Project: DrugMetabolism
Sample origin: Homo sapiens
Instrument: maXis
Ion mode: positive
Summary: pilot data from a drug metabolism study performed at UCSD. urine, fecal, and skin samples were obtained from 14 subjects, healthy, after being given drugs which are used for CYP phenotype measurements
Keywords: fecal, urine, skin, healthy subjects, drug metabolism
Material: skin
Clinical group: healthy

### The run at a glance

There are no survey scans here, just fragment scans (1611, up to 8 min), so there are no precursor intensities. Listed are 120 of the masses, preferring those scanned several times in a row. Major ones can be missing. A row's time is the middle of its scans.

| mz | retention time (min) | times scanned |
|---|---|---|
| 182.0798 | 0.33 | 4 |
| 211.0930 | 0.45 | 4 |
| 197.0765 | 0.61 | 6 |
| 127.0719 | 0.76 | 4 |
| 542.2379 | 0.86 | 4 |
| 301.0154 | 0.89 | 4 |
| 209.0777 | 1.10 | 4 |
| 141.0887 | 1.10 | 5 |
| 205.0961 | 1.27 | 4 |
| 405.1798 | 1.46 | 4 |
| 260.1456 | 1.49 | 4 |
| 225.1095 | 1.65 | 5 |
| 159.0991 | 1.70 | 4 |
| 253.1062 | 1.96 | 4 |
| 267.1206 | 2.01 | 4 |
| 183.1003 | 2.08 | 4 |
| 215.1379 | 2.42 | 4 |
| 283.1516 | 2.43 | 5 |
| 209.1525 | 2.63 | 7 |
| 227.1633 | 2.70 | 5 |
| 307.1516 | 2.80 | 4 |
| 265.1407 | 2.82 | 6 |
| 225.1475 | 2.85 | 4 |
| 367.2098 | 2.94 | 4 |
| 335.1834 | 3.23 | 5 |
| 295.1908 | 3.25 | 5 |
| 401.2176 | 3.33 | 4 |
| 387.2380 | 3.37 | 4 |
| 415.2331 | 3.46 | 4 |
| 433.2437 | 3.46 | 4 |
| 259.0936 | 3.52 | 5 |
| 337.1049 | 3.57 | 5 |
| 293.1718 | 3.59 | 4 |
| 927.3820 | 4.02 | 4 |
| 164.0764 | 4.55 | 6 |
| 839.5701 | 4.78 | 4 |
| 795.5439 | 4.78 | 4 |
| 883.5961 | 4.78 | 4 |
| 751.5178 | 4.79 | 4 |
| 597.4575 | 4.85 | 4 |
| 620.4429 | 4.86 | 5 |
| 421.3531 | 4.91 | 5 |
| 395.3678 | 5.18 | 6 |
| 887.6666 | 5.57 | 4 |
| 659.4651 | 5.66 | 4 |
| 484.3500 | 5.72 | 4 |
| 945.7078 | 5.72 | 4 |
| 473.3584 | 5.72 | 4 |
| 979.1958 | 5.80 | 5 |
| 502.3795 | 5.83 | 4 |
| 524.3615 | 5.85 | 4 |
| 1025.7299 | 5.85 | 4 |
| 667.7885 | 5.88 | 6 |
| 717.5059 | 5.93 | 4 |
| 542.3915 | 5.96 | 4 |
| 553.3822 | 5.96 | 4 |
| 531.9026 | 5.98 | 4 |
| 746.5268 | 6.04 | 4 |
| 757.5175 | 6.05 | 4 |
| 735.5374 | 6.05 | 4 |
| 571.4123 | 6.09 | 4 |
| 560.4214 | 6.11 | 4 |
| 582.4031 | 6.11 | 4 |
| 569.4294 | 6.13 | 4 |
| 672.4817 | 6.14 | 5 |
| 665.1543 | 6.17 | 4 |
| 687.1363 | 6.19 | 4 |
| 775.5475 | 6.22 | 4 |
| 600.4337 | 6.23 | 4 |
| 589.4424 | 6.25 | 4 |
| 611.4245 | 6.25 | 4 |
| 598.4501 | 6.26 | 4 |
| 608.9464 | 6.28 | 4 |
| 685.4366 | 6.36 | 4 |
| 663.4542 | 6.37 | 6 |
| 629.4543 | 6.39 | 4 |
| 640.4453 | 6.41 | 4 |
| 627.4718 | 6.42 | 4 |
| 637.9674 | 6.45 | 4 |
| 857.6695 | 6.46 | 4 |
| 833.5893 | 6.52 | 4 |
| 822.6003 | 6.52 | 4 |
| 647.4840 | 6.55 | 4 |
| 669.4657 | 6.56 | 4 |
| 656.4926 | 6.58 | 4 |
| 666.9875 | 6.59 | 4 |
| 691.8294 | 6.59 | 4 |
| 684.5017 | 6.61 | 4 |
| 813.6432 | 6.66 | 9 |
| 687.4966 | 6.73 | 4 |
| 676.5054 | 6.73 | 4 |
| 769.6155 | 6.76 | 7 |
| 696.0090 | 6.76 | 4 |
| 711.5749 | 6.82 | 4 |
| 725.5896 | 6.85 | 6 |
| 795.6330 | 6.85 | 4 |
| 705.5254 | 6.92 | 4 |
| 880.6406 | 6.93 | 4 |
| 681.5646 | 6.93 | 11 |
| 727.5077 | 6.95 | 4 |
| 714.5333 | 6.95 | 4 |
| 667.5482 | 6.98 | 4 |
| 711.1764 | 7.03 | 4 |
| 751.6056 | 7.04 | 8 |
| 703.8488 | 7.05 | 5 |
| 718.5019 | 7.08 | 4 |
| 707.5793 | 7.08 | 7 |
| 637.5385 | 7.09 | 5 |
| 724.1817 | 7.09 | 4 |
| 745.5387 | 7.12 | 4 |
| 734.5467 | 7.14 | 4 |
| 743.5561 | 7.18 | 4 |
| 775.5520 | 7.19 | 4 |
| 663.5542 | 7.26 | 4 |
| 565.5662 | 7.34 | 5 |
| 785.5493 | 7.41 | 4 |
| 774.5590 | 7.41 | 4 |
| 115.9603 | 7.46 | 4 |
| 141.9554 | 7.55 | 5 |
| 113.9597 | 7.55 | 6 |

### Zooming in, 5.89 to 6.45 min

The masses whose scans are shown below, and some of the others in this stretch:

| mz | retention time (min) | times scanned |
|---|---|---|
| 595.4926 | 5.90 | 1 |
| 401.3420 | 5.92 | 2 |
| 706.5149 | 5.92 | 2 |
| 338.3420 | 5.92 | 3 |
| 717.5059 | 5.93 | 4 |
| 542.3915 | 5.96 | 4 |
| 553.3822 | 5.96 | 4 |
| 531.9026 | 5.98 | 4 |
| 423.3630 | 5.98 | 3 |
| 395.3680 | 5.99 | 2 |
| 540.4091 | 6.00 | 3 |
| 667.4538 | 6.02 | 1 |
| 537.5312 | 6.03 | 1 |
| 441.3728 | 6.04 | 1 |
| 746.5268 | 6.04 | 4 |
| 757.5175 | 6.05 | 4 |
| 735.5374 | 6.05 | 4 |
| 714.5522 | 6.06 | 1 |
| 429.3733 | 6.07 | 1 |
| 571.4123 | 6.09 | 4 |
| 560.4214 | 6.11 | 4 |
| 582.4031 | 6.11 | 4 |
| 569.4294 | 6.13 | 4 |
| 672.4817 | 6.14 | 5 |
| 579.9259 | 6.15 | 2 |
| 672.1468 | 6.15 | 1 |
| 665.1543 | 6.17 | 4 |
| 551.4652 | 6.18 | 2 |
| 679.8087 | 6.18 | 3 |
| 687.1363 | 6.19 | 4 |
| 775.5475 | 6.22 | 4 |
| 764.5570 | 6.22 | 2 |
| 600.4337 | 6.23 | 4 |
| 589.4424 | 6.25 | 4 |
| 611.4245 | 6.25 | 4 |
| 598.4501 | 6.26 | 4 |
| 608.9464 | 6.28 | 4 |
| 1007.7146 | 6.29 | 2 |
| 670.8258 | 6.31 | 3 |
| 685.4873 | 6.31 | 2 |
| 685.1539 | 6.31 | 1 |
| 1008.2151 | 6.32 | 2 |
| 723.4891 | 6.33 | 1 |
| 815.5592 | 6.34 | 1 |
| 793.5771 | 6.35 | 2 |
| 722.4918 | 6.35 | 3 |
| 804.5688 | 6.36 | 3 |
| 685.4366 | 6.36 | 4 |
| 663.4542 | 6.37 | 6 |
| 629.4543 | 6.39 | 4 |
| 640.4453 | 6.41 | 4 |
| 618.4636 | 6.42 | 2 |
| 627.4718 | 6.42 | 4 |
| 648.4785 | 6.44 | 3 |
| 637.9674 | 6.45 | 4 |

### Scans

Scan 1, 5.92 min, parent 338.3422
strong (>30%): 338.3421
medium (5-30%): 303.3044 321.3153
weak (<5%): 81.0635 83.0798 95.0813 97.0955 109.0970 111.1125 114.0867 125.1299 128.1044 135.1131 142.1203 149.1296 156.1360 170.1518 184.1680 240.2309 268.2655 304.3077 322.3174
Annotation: Ion formula C22H44NO+; adduct and structure open. A better scan would help confirm this.

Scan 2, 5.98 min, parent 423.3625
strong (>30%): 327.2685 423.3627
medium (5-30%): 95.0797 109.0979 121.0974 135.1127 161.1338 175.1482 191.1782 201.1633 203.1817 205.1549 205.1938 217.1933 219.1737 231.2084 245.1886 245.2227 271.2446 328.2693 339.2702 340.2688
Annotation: Ion C30H47O+, likely [M+H]+ of C30H46O; structure open.
Peak formulas, by exact mass:
  423.3627 precursor
  339.2702 C24H35O+ (C6H12 lost)
  327.2685 C23H35O+ (C7H12 lost)
  245.2227 C18H29+
  245.1886 C17H25O+
  231.2084 C17H27+
  219.1737 C15H23O+
  217.1933 C16H25+
  205.1938 C15H25+
  201.1633 C15H21+
  191.1782 C14H23+
  175.1482 C13H19+

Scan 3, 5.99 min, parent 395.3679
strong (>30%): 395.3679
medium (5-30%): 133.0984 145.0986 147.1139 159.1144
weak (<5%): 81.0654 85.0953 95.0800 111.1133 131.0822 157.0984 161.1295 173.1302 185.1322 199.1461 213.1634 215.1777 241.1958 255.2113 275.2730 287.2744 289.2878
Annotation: Best ion formula, uncertain: C29H47+. A better scan would help confirm this.

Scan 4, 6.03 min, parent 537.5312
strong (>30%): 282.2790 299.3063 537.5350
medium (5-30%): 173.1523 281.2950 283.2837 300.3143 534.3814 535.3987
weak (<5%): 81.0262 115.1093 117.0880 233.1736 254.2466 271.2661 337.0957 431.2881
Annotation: Tentatively N-[2-(hexadecanoylamino)ethyl]hexadecanamide, CCCCCCCCCCCCCCCC(=O)NCCNC(=O)CCCCCCCCCCCCCCC or a related isomer (C34H68N2O2, [M+H]+). Class: Fatty Acyls.
Peak formulas, by exact mass:
  537.5350 precursor
  299.3063 C18H39N2O+
  282.2790 C18H36NO+
  281.2950 C18H37N2+
  173.1523 C10H21O2+

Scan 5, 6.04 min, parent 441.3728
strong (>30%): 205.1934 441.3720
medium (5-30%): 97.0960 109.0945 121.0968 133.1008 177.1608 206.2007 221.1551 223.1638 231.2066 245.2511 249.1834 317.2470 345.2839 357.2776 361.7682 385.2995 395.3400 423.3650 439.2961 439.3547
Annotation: Ion formula C30H49O2+; adduct and structure open.

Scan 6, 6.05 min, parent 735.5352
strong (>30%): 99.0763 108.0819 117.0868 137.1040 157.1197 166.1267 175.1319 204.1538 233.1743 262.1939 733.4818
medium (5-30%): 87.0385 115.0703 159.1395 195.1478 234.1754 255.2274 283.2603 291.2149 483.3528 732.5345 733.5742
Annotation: Small ions: 108.0819 C7H10N+.

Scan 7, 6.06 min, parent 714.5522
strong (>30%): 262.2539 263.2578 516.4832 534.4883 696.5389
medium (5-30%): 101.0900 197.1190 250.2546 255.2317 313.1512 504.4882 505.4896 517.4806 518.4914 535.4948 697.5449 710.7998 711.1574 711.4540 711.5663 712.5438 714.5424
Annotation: Likely the lipid HexCer 34:2;O3 (C40H75NO9, [M+H]+).
Peak formulas, by exact mass:
  714.5424 precursor
  696.5389 C40H74NO8+ (H2O lost)
  534.4883 C34H64NO3+
  518.4914 C34H64NO2+
  517.4806 C31H65O5+
  262.2539 C18H32N+
  255.2317 C16H31O2+

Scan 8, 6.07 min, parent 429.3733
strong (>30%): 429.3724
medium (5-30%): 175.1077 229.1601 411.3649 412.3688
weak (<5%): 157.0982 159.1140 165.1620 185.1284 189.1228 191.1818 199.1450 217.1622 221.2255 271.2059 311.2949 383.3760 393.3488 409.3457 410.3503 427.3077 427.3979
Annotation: Best ion formula, uncertain: C29H49O2+.

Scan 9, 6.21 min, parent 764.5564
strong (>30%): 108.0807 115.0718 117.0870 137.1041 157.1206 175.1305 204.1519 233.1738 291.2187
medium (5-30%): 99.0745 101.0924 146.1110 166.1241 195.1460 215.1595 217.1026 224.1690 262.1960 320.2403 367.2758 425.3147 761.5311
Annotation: Best ion formula, uncertain: C42H79NNaO9+. Another ion of the same compound would help confirm this.

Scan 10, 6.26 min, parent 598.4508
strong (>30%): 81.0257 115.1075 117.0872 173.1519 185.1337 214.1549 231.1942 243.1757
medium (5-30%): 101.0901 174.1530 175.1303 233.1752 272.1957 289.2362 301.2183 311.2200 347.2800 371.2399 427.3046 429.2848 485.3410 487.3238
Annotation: Ion C30H64NO10+, likely [M+NH4]+ of C30H60O10; structure open. A better scan would help confirm this.
Peak formulas, by exact mass:
  485.3410 C27H49O7+
  347.2800 C19H39O5+
  311.2200 C18H31O4+
  289.2362 C16H33O4+
  243.1757 C17H23O+
  233.1752 C12H25O4+
  231.1942 C13H27O3+
  175.1303 C9H19O3+
  173.1519 C10H21O2+

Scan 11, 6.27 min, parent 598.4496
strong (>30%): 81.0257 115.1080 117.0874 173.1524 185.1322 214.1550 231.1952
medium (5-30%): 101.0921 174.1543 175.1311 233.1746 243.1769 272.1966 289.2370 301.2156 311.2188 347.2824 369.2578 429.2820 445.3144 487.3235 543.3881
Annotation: Ion C30H64NO10+, likely [M+NH4]+ of C30H60O10; structure open.
Peak formulas, by exact mass:
  311.2188 C18H31O4+
  301.2156 C20H29O2+
  289.2370 C16H33O4+
  233.1746 C12H25O4+
  231.1952 C13H27O3+
  185.1322 C14H17+
  175.1311 C9H19O3+
  173.1524 C10H21O2+

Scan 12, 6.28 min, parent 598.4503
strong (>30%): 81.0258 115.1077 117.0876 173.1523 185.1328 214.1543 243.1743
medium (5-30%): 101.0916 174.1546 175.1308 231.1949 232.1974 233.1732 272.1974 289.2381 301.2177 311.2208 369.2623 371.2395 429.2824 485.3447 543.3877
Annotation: Ion C30H64NO10+, likely [M+NH4]+ of C30H60O10; structure open.
Peak formulas, by exact mass:
  485.3447 C27H49O7+
  311.2208 C18H31O4+
  301.2177 C20H29O2+
  289.2381 C16H33O4+
  243.1743 C17H23O+
  233.1732 C12H25O4+
  231.1949 C13H27O3+
  185.1328 C14H17+
  175.1308 C9H19O3+
  173.1523 C10H21O2+

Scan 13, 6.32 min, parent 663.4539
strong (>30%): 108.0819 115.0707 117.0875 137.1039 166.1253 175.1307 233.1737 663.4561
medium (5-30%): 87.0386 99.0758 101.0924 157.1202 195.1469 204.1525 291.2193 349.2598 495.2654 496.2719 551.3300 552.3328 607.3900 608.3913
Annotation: Ion formula C42H64O4P+; adduct and structure open. A better scan would help confirm this. Much of the strong signal is not assigned to this ion.

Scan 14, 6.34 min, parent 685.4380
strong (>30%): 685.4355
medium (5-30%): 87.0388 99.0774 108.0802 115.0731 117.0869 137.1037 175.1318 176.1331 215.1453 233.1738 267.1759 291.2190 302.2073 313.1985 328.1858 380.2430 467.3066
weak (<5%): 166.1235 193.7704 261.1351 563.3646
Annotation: Ion formula C42H63NaO4P+; adduct and structure open. Another ion of the same compound would help confirm this.

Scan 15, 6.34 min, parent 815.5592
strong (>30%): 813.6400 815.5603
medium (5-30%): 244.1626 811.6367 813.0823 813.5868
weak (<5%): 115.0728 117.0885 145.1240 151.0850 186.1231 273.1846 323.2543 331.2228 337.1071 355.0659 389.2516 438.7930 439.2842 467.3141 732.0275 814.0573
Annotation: Best ion formula, uncertain: C46H81NaO8P+. Another ion of the same compound would help confirm this.

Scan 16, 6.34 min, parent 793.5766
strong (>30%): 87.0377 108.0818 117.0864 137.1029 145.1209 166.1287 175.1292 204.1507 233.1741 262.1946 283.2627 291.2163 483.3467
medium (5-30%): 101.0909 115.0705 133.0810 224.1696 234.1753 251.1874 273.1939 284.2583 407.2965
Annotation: Best ion formula, uncertain: C44H83NaO8P+. Another ion of the same compound would help confirm this.

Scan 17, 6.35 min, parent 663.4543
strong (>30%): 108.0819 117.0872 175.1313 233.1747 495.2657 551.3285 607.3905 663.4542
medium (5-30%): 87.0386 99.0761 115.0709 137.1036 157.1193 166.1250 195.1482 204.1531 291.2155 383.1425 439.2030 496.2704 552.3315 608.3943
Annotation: Ion formula C42H64O4P+; adduct and structure open. A better scan would help confirm this.

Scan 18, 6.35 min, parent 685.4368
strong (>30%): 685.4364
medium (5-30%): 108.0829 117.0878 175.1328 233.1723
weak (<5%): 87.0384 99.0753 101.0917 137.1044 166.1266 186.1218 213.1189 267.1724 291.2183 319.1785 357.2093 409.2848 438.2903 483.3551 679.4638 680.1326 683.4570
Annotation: Ion formula C42H63NaO4P+; adduct and structure open. Another ion of the same compound would help confirm this.

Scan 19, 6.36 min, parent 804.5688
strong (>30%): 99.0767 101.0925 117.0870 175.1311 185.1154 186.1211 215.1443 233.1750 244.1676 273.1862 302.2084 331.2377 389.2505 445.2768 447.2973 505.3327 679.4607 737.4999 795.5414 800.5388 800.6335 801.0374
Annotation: Best ion formula, uncertain: C45H79N3O7P+. Another ion of the same compound would help confirm this.
Peak formulas, by exact mass:
  737.4999 C44H70N2O5P+
  679.4607 C39H68O7P+
  505.3327 C25H50N2O6P+
  273.1862 C18H25O2+
  244.1676 C16H22NO+
  215.1443 C15H19O+
  186.1211 C8H16N3O2+
  185.1154 C10H17O3+
  175.1311 C9H19O3+

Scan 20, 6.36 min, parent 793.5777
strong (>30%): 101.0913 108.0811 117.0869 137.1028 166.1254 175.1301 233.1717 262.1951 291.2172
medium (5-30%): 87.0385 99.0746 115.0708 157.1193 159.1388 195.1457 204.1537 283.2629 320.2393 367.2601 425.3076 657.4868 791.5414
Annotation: Small ions: 159.1388 C9H19O2+, 108.0811 C7H10N+.

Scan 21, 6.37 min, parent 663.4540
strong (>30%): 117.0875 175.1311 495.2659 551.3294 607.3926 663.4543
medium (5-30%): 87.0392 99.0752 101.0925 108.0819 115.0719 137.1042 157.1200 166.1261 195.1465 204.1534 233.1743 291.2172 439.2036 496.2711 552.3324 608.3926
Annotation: Ion formula C42H64O4P+; adduct and structure open. A better scan would help confirm this.

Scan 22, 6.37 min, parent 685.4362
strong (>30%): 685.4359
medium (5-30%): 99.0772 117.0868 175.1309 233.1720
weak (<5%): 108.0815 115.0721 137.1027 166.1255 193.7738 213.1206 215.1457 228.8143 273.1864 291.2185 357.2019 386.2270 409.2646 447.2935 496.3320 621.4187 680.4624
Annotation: Ion formula C42H63NaO4P+; adduct and structure open. Another ion of the same compound would help confirm this.

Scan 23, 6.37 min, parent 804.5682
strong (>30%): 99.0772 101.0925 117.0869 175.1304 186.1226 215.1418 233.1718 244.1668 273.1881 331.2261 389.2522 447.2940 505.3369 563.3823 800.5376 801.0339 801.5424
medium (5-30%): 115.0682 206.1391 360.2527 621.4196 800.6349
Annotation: Best ion formula, uncertain: C45H79N3O7P+. Another ion of the same compound would help confirm this.
Peak formulas, by exact mass:
  621.4196 C36H62O6P+
  447.2940 C22H44N2O5P+
  215.1418 C15H19O+
  186.1226 C8H16N3O2+

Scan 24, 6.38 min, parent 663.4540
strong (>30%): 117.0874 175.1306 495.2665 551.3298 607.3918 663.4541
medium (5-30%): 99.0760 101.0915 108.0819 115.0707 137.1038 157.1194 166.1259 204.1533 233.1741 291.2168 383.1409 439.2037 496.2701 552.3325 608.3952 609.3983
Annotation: [M+H]+ of C42H63O4P; best candidate, uncertain: Tris(2,4-di-tert-butylphenyl)phosphate, CC(C)(C)c1ccc(OP(=O)(Oc2ccc(C(C)(C)C)cc2C(C)(C)C)Oc2ccc(C(C)(C)C)cc2C(C)(C)C)c(C(C)(C)C)c1.

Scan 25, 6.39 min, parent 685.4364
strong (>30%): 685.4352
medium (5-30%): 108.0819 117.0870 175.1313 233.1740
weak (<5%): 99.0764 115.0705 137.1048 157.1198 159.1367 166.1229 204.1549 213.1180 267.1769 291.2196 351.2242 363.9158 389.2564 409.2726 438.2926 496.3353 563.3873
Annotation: Comes out with scan 24, and the two masses fit one molecule, C42H63O4P, as [M+H]+ there and [M+Na]+ here. So this ion is probably C42H63NaO4P+.

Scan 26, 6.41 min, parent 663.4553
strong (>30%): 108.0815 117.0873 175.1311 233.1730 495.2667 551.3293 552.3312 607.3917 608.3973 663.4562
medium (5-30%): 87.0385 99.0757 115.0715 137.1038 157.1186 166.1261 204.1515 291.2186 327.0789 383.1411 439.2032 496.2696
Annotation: [M+H]+ of C42H63O4P; best candidate, uncertain: Tris(2,4-di-tert-butylphenyl)phosphate, CC(C)(C)c1ccc(OP(=O)(Oc2ccc(C(C)(C)C)cc2C(C)(C)C)Oc2ccc(C(C)(C)C)cc2C(C)(C)C)c(C(C)(C)C)c1. Class: Organic phosphoric acids and derivatives.
Peak formulas, by exact mass:
  663.4562 precursor
  607.3917 C38H56O4P+ (C4H8 lost)
  551.3293 C34H48O4P+
  495.2667 C30H40O4P+
  439.2032 C26H32O4P+
  383.1411 C22H24O4P+
Structure candidates for C42H63O4P [M+H]+, most likely first:
  Tris(2,4-di-tert-butylphenyl)phosphate, CC(C)(C)c1ccc(OP(=O)(Oc2ccc(C(C)(C)C)cc2C(C)(C)C)Oc2ccc(C(C)(C)C)cc2C(C)(C)C)c(C(C)(C)C)c1 (0.52)
  tris(2,6-ditert-butylphenyl) phosphate, CC(C)(C)c1cccc(C(C)(C)C)c1OP(=O)(Oc1c(C(C)(C)C)cccc1C(C)(C)C)Oc1c(C(C)(C)C)cccc1C(C)(C)C (0.06)
  other (0.42)

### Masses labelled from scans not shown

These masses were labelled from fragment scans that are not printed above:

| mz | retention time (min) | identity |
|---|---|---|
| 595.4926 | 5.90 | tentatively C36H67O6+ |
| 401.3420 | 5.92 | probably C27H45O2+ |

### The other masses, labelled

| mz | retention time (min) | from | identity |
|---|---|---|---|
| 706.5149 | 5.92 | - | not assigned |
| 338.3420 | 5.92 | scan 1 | probably C22H44NO+ |
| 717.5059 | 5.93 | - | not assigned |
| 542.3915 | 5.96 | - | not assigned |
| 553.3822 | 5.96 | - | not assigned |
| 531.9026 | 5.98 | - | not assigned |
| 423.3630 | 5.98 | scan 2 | probably C30H46O [M+H]+ |
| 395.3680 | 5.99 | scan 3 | tentatively C29H47+ |
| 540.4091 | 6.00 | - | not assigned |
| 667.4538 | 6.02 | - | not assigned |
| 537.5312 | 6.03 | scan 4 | tentatively N-[2-(hexadecanoylamino)ethyl]hexadecanamide or an isomer, C34H68N2O2 [M+H]+, usually a lab contaminant |
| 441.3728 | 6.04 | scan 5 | probably C30H49O2+ |
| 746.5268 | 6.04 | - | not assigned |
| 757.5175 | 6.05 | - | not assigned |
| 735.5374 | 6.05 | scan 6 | not assigned |
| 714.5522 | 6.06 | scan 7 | likely HexCer 34:2;O3, C40H75NO9 [M+H]+ |
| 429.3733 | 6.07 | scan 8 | tentatively C29H49O2+ |
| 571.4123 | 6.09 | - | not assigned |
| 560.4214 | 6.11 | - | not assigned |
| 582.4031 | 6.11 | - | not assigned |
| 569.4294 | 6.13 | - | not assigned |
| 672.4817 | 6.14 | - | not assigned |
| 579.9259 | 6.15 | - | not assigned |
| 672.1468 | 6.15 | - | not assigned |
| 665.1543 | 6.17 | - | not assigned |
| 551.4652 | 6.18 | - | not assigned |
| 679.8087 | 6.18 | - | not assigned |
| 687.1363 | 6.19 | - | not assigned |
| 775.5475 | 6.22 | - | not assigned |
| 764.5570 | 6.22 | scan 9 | tentatively C42H79NNaO9+ |
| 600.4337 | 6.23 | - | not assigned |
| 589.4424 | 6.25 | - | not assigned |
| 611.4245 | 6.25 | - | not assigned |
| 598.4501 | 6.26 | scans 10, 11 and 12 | probably C30H60O10 [M+NH4]+ |
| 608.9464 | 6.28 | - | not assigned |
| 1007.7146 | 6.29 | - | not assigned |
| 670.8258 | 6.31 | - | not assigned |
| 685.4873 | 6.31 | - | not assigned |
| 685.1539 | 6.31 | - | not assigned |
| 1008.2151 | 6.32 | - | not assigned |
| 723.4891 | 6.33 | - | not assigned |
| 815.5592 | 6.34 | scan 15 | tentatively C46H81NaO8P+ |
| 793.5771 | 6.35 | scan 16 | tentatively C44H83NaO8P+ |
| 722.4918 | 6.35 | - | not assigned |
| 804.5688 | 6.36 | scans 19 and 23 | tentatively C45H79N3O7P+ |
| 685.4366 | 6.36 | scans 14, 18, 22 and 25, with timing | probably [M+Na]+ of the molecule that gives 663.4542 (tentatively Tris(2,4-di-tert-butylphenyl)phosphate), usually a lab contaminant |
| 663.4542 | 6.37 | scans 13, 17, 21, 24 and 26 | tentatively Tris(2,4-di-tert-butylphenyl)phosphate, C42H63O4P [M+H]+, usually a lab contaminant |
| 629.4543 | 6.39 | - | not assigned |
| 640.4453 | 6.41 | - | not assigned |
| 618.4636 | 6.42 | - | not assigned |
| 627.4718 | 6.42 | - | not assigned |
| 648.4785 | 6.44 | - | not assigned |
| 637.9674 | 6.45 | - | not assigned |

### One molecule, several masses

- At 6.37 min, 2 masses probably come from one molecule, tentatively Tris(2,4-di-tert-butylphenyl)phosphate (C42H63O4P), usually a lab contaminant: 663.4542 [M+H]+ and 685.4366 [M+Na]+.